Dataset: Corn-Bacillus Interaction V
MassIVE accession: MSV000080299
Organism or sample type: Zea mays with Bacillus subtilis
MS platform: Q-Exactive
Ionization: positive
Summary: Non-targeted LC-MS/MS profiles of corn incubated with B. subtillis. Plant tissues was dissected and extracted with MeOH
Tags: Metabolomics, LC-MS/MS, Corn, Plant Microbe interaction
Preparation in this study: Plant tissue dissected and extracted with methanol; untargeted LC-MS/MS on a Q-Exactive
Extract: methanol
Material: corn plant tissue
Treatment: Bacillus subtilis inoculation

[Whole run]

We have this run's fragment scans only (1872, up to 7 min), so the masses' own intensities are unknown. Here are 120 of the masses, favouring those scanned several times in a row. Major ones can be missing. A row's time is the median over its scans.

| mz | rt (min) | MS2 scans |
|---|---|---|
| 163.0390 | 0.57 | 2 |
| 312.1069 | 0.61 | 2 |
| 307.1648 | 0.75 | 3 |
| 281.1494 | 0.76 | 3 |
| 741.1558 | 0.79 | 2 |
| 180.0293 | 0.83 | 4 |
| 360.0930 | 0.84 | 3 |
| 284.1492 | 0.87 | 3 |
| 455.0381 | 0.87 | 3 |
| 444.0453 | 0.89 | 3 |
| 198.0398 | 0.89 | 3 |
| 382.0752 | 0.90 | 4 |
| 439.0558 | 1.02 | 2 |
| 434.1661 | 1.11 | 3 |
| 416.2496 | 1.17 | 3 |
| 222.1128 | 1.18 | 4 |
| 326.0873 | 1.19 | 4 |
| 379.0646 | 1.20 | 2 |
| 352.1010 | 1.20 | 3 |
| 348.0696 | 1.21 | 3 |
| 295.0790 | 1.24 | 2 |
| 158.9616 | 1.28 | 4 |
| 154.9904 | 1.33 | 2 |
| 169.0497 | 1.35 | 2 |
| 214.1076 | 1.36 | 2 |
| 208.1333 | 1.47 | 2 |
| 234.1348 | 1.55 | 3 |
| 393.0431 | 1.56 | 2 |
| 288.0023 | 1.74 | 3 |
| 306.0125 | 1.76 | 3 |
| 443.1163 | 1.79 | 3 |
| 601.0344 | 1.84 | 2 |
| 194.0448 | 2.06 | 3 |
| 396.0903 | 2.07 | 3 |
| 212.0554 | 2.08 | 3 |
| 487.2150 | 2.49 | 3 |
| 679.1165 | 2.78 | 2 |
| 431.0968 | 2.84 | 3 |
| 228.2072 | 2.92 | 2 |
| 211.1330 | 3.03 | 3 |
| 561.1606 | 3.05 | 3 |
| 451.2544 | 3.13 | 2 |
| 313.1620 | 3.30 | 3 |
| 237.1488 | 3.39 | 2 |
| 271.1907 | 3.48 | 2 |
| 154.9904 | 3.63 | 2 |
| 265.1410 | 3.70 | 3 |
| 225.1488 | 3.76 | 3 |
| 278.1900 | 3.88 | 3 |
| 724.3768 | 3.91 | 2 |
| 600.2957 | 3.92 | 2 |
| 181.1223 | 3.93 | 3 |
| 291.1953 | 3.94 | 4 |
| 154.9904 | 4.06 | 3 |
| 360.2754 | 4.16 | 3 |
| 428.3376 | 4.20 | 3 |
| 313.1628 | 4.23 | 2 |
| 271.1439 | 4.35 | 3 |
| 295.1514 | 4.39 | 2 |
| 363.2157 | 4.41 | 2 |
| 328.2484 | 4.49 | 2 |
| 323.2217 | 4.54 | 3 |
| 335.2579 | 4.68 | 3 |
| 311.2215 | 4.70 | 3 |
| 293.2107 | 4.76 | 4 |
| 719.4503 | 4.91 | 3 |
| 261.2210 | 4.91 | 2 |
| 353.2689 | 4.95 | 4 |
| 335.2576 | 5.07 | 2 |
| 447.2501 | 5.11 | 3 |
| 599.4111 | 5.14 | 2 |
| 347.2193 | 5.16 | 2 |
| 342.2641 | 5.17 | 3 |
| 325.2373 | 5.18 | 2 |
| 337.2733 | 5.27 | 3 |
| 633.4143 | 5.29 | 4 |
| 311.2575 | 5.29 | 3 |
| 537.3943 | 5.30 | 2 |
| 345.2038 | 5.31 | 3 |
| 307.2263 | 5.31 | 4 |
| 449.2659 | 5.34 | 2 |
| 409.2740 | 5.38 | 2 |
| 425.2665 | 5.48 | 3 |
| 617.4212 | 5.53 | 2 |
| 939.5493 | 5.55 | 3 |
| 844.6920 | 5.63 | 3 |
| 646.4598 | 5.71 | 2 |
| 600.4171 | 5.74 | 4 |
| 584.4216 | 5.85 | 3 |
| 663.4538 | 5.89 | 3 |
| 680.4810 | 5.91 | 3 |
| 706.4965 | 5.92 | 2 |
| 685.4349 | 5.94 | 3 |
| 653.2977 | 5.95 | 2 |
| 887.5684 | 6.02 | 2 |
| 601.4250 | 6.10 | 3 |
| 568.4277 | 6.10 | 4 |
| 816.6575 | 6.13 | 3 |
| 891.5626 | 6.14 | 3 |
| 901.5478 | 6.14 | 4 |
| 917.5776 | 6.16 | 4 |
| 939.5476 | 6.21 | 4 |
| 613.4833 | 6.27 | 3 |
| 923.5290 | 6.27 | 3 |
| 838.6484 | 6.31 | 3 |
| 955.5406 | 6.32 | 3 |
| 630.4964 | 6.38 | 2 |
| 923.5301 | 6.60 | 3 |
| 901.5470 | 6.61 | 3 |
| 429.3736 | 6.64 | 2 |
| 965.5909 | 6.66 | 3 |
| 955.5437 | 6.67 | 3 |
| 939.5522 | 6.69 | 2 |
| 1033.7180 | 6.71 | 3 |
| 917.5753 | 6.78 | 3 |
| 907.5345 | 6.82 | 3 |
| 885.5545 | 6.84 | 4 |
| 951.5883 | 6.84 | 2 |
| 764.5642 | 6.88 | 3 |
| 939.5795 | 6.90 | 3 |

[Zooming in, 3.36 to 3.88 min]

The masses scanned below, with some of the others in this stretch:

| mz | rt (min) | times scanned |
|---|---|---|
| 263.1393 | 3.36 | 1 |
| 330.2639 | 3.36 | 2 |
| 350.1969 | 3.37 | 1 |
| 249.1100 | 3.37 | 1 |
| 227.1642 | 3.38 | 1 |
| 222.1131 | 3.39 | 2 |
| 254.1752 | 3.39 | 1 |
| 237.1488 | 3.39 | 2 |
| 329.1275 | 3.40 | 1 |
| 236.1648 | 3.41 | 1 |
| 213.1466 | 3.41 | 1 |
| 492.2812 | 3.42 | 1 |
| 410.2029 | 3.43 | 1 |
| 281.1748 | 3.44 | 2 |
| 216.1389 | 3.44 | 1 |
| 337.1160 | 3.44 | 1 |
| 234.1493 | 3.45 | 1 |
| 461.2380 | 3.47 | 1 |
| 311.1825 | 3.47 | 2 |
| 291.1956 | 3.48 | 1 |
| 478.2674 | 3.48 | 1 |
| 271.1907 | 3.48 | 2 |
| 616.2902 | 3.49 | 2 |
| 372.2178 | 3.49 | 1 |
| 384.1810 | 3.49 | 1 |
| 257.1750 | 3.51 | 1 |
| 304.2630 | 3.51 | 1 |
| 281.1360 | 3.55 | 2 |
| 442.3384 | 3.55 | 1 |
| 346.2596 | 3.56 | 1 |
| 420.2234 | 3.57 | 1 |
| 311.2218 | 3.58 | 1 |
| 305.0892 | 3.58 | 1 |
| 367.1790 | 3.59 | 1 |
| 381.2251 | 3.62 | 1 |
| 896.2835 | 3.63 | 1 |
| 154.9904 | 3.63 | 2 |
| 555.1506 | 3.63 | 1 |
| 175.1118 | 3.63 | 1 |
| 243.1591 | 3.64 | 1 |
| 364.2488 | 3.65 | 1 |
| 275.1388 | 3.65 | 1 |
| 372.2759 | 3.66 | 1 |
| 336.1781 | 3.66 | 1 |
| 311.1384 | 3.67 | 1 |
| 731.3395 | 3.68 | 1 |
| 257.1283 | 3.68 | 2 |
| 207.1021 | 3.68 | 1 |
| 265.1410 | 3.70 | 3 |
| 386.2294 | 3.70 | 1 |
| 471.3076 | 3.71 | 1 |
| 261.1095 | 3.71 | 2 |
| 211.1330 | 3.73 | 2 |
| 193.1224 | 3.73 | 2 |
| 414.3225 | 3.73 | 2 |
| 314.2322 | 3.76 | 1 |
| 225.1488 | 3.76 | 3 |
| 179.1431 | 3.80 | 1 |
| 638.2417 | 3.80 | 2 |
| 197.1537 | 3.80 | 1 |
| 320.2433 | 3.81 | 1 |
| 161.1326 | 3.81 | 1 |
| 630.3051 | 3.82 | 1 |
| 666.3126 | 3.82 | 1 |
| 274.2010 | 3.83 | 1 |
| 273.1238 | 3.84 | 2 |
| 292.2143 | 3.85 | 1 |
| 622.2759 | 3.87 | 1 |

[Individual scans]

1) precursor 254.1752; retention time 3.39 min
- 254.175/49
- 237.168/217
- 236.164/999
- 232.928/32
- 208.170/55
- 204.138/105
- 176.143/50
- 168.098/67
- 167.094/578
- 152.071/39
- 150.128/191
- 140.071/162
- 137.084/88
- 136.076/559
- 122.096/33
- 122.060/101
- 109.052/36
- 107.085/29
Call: Ion C14H24NO3+, likely [M+H]+ of C14H23NO3; structure open. (p = 0.95).
Assigned peaks:
122.060 C7H8NO+
136.076 C8H10NO+
140.071 C7H10NO2+
150.128 C10H16N+
167.094 C9H13NO2+•
176.143 C12H18N+ loss of C2H6O3
204.138 C13H18NO+
208.170 C13H22NO+ loss of CH2O2
236.164 C14H22NO2+ loss of H2O
254.175 C14H24NO3+ precursor

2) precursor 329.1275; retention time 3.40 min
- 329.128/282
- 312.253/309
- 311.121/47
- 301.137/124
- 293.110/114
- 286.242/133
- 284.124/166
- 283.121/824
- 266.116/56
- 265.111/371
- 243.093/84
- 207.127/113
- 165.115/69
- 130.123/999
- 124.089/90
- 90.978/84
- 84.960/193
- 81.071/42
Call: Ranked ion formulas (unconfirmed): C13H21N4O4S+, score 0.26. Neutral losses: CH2O2 to 283.121, CH2O2 + H2O to 265.111.

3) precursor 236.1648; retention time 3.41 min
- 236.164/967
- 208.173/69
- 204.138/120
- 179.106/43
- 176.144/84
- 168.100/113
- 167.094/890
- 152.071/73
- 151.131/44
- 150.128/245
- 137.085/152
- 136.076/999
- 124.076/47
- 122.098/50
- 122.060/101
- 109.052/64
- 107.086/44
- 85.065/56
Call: Comes out with scan 1, and together they fit one molecule, C14H23NO3, as [M+H]+ there and [M+H-H2O]+ here. The ion is then C14H22NO2+.
Assigned peaks:
85.065 C5H9O+
107.086 C8H11+
122.060 C7H8NO+
124.076 C7H10NO+
136.076 C8H10NO+
137.085 C8H11NO+•
150.128 C10H16N+ loss of C4H6O2
152.071 C8H10NO2+ loss of C6H12
167.094 C9H13NO2+•
176.144 C12H18N+ loss of C2H4O2
179.106 C11H15O2+ loss of C3H7N
204.138 C13H18NO+ loss of CH4O
236.164 C14H22NO2+ precursor

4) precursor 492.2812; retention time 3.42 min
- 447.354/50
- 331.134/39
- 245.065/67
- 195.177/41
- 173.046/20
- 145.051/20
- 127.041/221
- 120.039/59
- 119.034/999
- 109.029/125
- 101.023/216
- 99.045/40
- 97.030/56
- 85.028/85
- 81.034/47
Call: Low-mass fragments fit 109.029 C6H5O2+, 101.023 C4H5O3+, 85.028 C4H5O2+.

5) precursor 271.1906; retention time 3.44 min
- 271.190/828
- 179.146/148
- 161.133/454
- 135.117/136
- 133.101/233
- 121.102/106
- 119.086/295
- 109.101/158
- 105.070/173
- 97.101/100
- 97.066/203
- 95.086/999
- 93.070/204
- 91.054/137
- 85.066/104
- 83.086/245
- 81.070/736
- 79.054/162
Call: The ion is C15H27O4+. (p = 1.00).
Assigned peaks:
79.054 C6H7+
81.070 C6H9+
83.086 C6H11+
85.066 C5H9O+
91.054 C7H7+
93.070 C7H9+
95.086 C7H11+
97.066 C6H9O+
97.101 C7H13+
105.070 C8H9+
109.101 C8H13+
119.086 C9H11+
133.101 C10H13+
135.117 C10H15+
161.133 C12H17+
271.190 C15H27O4+ precursor

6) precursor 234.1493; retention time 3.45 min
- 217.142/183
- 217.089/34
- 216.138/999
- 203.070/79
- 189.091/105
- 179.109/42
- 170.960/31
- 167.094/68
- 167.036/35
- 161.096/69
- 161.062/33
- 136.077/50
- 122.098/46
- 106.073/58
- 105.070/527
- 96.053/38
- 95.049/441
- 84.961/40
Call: The ion is C14H20NO2+. (p = 0.99).
Assigned peaks:
95.049 C6H7O+
105.070 C8H9+
161.096 C11H13O+ loss of C3H7NO
189.091 C12H13O2+ loss of C2H7N
216.138 C14H18NO+ loss of H2O

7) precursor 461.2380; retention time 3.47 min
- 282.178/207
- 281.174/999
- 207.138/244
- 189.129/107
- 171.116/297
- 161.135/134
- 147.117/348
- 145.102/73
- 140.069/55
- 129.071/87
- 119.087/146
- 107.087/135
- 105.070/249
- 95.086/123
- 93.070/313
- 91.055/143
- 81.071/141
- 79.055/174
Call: Ion C22H37O10+, likely [M+H]+ of C22H36O10; structure open. (p = 0.94).
Assigned peaks:
79.055 C6H7+
81.071 C6H9+
91.055 C7H7+
93.070 C7H9+
95.086 C7H11+
105.070 C8H9+
129.071 C10H9+
145.102 C11H13+
147.117 C11H15+
171.116 C13H15+
207.138 C13H19O2+
281.174 C16H25O4+

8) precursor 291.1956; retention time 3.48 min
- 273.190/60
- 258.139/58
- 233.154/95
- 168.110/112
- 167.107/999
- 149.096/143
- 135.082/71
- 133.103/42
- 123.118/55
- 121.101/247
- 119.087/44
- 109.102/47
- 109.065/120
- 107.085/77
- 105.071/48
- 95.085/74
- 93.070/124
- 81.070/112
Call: The ion is C18H27O3+. (p = 1.00).
Assigned peaks:
81.070 C6H9+
93.070 C7H9+
95.085 C7H11+
107.085 C8H11+
109.065 C7H9O+
121.101 C9H13+
149.096 C10H13O+
167.107 C10H15O2+
233.154 C15H21O2+ loss of C3H6O

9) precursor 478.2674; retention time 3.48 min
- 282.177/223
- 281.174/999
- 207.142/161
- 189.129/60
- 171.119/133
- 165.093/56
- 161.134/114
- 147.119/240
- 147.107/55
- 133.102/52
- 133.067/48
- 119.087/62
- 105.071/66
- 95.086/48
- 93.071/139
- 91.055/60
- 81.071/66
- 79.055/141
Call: Low-mass fragments fit 105.071 C8H9+, 91.055 C7H7+, 81.071 C6H9+, 79.055 C6H7+.

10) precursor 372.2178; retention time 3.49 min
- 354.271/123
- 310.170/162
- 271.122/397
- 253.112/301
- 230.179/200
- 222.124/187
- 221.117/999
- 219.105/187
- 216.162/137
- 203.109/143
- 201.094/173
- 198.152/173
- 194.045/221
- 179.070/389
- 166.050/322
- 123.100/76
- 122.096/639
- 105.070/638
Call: Low-mass fragments fit 122.096 C8H12N+, 105.070 C8H9+.

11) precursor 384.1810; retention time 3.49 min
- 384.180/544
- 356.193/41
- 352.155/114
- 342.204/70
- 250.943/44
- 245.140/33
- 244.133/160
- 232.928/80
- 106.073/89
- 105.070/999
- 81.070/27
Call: Neutral losses: CH4O to 352.155. Low-mass fragments fit 105.070 C8H9+.

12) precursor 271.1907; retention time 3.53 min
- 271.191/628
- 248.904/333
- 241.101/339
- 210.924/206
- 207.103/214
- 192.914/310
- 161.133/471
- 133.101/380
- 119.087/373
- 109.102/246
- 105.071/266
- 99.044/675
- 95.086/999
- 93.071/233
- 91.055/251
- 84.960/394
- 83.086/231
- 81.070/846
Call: The ion is C15H27O4+. (p = 1.00).
Assigned peaks:
81.070 C6H9+
83.086 C6H11+
91.055 C7H7+
93.071 C7H9+
95.086 C7H11+
99.044 C5H7O2+
133.101 C10H13+
161.133 C12H17+
271.191 C15H27O4+ precursor

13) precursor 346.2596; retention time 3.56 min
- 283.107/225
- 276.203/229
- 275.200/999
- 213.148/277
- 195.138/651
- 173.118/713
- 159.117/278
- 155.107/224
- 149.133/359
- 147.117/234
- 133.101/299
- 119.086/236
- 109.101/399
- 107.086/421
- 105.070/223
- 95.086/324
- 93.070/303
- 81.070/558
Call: Ion C18H36NO5+, likely [M+NH4]+ of C18H32O5; structure open. (p = 0.98). Class: Fatty Acyls.
Assigned peaks:
81.070 C6H9+
93.070 C7H9+
95.086 C7H11+
105.070 C8H9+
107.086 C8H11+
109.101 C8H13+
119.086 C9H11+
133.101 C10H13+
147.117 C11H15+
149.133 C11H17+
155.107 C9H15O2+
159.117 C12H15+
173.118 C9H17O3+
213.148 C12H21O3+
275.200 C18H27O2+

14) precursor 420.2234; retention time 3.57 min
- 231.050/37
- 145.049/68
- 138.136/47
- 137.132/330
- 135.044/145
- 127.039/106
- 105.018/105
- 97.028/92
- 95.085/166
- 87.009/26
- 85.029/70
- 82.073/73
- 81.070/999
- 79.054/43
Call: Ion C19H34NO9+, likely [M+NH4]+ of C19H30O9; structure open. (p = 0.98).
Assigned peaks:
79.054 C6H7+
81.070 C6H9+
85.029 C4H5O2+
95.085 C7H11+
97.028 C5H5O2+
105.018 C3H5O4+
127.039 C6H7O3+
135.044 C8H7O2+
137.132 C10H17+
145.049 C6H9O4+
Possible structures for C19H30O9 [M+NH4]+ (probability):
C=CC(C)(CCC=C(C)C)OC1OC(COC(=O)CC(=O)O)C(O)C(O)C1O: 0.44
CC(C)=CCCC(C)=CCOC1OC(COC(=O)CC(=O)O)C(O)C(O)C1O: 0.33
something else: 0.23

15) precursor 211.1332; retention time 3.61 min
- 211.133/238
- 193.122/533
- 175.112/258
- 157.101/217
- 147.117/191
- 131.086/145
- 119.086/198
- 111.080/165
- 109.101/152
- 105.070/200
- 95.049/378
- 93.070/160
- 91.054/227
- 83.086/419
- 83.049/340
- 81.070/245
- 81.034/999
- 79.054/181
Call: The ion is C12H19O3+. (p = 1.00).
Assigned peaks:
79.054 C6H7+
81.034 C5H5O+
81.070 C6H9+
83.049 C5H7O+
83.086 C6H11+
91.054 C7H7+
93.070 C7H9+
95.049 C6H7O+
105.070 C8H9+
109.101 C8H13+
111.080 C7H11O+
119.086 C9H11+ loss of C3H8O3
131.086 C10H11+
147.117 C11H15+ loss of CH2O2 + H2O
157.101 C12H13+ loss of 3 H2O
175.112 C12H15O+ loss of 2 H2O
193.122 C12H17O2+ loss of H2O
211.133 C12H19O3+ precursor

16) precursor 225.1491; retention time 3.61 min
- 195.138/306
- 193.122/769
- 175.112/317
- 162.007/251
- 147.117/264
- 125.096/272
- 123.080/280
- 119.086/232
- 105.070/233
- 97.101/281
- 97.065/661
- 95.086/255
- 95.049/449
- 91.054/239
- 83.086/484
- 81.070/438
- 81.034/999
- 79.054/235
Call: Ion C13H21O3+, likely [M+H]+ of C13H20O3; structure open. (p = 0.97).
Assigned peaks:
79.054 C6H7+
81.034 C5H5O+
81.070 C6H9+
83.086 C6H11+
91.054 C7H7+
95.049 C6H7O+
95.086 C7H11+
97.065 C6H9O+
97.101 C7H13+
105.070 C8H9+
119.086 C9H11+
123.080 C8H11O+
125.096 C8H13O+
147.117 C11H15+ loss of C2H6O3
175.112 C12H15O+
193.122 C12H17O2+ loss of CH4O
195.138 C12H19O2+ loss of CH2O
Possible structures for C13H20O3 [M+H]+ (probability):
methyl 8-(furan-2-yl)octanoate, COC(=O)CCCCCCCc1ccco1: 0.35
something else: 0.65

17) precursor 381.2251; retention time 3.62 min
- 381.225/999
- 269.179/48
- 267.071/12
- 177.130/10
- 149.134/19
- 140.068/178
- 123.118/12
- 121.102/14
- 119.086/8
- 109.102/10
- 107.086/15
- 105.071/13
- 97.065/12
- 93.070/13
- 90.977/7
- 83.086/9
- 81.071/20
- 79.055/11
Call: Best ion formula, uncertain: C21H33O6+. This scan alone may not settle the call.

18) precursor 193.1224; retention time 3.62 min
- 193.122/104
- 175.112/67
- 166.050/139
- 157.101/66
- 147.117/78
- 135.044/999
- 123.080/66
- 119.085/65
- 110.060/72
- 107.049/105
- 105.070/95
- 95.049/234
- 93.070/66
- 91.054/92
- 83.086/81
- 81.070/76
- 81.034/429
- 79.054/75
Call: The ion is C12H17O2+. Possibly formed in the source. (p = 0.98).
Assigned peaks:
79.054 C6H7+
81.034 C5H5O+
81.070 C6H9+
83.086 C6H11+
91.054 C7H7+
93.070 C7H9+
95.049 C6H7O+ loss of C6H10O
105.070 C8H9+ loss of C4H8O2
107.049 C7H7O+ loss of C5H10O
119.085 C9H11+ loss of C3H6O2
123.080 C8H11O+ loss of C4H6O
135.044 C8H7O2+ loss of C4H10
147.117 C11H15+ loss of CH2O2
157.101 C12H13+ loss of 2 H2O
175.112 C12H15O+ loss of H2O
193.122 C12H17O2+ precursor

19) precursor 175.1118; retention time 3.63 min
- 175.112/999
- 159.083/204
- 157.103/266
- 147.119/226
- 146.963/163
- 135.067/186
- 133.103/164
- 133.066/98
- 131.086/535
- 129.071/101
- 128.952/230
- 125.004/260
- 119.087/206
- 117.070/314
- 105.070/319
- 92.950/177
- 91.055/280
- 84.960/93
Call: The ion is C12H15O+. Possibly formed in the source.

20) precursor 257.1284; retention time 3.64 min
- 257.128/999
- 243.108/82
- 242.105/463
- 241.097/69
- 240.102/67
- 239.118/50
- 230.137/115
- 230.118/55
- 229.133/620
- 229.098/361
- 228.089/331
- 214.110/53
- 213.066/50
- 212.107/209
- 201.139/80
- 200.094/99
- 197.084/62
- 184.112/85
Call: The ion is C15H17N2O2+. (p = 1.00).
Assigned peaks:
184.112 C13H14N+ loss of C2H3NO2
197.084 C13H11NO+•
200.094 C12H12N2O+•
201.139 C13H17N2+ loss of C2O2
212.107 C14H14NO+ loss of CH3NO
213.066 C12H9N2O2+ loss of C3H8
228.089 C13H12N2O2+•
229.098 C13H13N2O2+ loss of C2H4
229.133 C14H17N2O+ loss of CO
230.118 C14H16NO2+ loss of HCN
239.118 C15H15N2O+ loss of H2O
240.102 C15H14NO2+ loss of NH3
241.097 C14H13N2O2+ loss of CH4
242.105 C14H14N2O2+•
257.128 C15H17N2O2+ precursor

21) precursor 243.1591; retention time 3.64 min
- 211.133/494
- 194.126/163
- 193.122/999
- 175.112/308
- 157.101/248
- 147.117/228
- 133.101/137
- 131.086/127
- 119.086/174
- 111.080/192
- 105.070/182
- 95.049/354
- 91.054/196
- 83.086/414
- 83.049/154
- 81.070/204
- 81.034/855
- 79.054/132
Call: Ion C13H23O4+, likely [M+H]+ of C13H22O4; structure open. (p = 0.96).
Assigned peaks:
79.054 C6H7+
81.034 C5H5O+
81.070 C6H9+
83.049 C5H7O+
83.086 C6H11+
91.054 C7H7+
95.049 C6H7O+
105.070 C8H9+
111.080 C7H11O+
119.086 C9H11+
131.086 C10H11+
133.101 C10H13+
147.117 C11H15+
157.101 C12H13+
175.112 C12H15O+
193.122 C12H17O2+
211.133 C12H19O3+ loss of CH4O

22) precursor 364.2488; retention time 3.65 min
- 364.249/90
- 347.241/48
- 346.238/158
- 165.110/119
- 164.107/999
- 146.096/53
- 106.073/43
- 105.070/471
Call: Best ion formula, uncertain: C21H34NO4+. (p = 0.65).
Assigned peaks:
105.070 C8H9+
146.096 C10H12N+
164.107 C10H14NO+
346.238 C21H32NO3+ loss of H2O
364.249 C21H34NO4+ precursor

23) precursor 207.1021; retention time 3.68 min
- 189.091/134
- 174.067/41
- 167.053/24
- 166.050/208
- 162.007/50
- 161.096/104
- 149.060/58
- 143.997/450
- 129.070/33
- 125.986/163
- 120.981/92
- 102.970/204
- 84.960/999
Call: Best ion formula, uncertain: C12H15O3+. Some main peaks are unassigned, so the spectrum may be mixed.

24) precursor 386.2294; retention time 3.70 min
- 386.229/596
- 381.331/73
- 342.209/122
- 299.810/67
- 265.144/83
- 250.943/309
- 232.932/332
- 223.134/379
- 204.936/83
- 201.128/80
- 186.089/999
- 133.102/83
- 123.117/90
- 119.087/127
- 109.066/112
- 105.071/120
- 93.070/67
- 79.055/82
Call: Low-mass fragments fit 133.102 C10H13+, 123.117 C9H15+, 105.071 C8H9+, 93.070 C7H9+, 79.055 C6H7+.

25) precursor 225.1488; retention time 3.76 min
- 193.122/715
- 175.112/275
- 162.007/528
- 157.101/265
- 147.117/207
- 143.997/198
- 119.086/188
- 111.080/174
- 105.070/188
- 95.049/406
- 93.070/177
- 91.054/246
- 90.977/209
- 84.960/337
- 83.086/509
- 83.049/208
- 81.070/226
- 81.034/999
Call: Ion C13H21O3+, likely [M+H]+ of C13H20O3; structure open. (p = 0.99).
Assigned peaks:
81.034 C5H5O+
81.070 C6H9+
83.049 C5H7O+
83.086 C6H11+
91.054 C7H7+
93.070 C7H9+
95.049 C6H7O+
105.070 C8H9+
111.080 C7H11O+
119.086 C9H11+
147.117 C11H15+ loss of C2H6O3
157.101 C12H13+
175.112 C12H15O+
193.122 C12H17O2+ loss of CH4O
Possible structures for C13H20O3 [M+H]+ (probability):
methyl 8-(furan-2-yl)octanoate, COC(=O)CCCCCCCc1ccco1: 0.35
something else: 0.65

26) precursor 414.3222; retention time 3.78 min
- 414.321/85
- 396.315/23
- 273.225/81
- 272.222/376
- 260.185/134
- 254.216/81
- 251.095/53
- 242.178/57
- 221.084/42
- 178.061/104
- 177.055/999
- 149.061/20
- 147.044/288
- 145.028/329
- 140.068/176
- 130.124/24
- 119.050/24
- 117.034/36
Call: Best ion formula, uncertain: C23H44NO5+. (p = 0.73).
Assigned peaks:
145.028 C9H5O2+
147.044 C9H7O2+
177.055 C10H9O3+
260.185 C13H26NO4+
272.222 C15H30NO3+
414.321 C23H44NO5+ precursor

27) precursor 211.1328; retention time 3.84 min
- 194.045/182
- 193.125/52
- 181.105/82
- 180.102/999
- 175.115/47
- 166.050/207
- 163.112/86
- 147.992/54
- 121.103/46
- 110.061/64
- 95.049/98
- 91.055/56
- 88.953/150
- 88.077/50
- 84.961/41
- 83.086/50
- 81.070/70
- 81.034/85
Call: Ion C12H19O3+, likely [M+H]+ of C12H18O3; structure open. Some main peaks are unassigned, so the spectrum may be mixed.

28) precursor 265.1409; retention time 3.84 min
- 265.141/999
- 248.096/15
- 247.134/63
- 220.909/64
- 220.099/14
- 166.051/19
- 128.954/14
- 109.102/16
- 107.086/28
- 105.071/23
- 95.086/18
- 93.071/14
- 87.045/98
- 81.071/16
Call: This mass peaks at the same time as that of scan 21, and together they fit one molecule, C13H22O4, as [M+H]+ there and [M+Na]+ here. That would make the ion C13H22NaO4+.

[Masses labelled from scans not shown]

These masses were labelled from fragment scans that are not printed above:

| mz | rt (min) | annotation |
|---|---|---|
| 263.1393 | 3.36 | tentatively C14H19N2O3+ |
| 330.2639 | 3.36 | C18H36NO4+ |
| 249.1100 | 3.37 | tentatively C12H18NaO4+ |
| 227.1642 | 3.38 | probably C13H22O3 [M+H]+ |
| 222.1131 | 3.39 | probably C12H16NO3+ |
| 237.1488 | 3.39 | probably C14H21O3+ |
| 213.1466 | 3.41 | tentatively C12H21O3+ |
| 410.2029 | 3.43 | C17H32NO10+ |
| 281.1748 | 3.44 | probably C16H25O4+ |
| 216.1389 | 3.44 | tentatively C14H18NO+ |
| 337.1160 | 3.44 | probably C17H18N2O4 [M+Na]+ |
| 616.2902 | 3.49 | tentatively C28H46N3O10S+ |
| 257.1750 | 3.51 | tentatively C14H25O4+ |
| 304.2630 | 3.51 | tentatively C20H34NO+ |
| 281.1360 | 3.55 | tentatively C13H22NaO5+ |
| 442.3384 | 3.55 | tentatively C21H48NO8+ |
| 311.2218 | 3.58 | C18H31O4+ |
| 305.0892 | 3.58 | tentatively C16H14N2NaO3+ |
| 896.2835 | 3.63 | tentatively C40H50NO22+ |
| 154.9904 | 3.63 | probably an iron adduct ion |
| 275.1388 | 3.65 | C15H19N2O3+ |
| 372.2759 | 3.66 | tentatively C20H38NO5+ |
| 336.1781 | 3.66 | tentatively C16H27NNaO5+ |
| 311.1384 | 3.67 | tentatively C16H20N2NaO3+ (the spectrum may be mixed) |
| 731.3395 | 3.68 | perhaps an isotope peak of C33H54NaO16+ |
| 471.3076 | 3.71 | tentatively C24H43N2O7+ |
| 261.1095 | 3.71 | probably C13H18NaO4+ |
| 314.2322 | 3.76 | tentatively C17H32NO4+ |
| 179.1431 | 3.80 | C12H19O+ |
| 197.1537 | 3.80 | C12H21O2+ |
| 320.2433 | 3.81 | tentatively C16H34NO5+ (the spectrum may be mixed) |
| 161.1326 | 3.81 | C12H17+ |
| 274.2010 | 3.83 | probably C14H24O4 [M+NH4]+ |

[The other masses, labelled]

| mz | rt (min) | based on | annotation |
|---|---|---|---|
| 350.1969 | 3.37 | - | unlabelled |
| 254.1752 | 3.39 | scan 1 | probably C14H23NO3 [M+H]+ |
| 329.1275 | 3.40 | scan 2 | unlabelled |
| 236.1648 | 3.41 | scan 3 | C14H22NO2+ |
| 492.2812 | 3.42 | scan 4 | unlabelled |
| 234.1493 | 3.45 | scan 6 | C14H20NO2+ |
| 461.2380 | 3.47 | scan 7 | probably C22H36O10 [M+H]+ |
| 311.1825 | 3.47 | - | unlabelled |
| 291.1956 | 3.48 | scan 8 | C18H27O3+ |
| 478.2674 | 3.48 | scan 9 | unlabelled |
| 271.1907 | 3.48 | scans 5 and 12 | C15H27O4+ |
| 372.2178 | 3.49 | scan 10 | unlabelled |
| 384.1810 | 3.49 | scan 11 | unlabelled |
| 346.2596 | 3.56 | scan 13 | probably C18H32O5 [M+NH4]+ |
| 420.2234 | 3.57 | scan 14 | probably C19H30O9 [M+NH4]+ |
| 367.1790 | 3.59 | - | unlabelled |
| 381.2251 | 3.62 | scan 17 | tentatively C21H33O6+ |
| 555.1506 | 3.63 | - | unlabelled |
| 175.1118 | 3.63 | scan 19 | probably C12H15O+ |
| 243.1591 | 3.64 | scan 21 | probably C13H22O4 [M+H]+ |
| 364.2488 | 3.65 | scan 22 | tentatively C21H34NO4+ |
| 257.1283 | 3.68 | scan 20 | C15H17N2O2+ |
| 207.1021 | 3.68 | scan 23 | tentatively C12H15O3+ (the spectrum may be mixed) |
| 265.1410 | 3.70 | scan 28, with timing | probably [M+Na]+ of the molecule that gives 243.1591 (C13H22O4) |
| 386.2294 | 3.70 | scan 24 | unlabelled |
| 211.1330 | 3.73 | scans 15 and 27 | probably C12H18O3 [M+H]+ (the spectrum may be mixed) |
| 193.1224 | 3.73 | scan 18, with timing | probably [M+H-H2O]+ of the molecule that gives 211.1330 (C12H18O3) |
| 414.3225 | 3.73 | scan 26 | tentatively C23H44NO5+ |
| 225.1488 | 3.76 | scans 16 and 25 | probably C13H20O3 [M+H]+ |
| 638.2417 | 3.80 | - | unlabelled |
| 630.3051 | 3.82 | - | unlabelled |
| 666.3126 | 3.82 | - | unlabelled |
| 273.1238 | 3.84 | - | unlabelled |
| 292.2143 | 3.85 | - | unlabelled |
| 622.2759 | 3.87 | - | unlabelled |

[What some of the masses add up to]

- At 3.64 min, 2 masses probably come from one molecule, C13H22O4: 243.1591 [M+H]+ and 265.1410 [M+Na]+.
- At 3.73 min, 2 masses probably come from one molecule, C12H18O3: 211.1330 [M+H]+ and 193.1224 [M+H-H2O]+.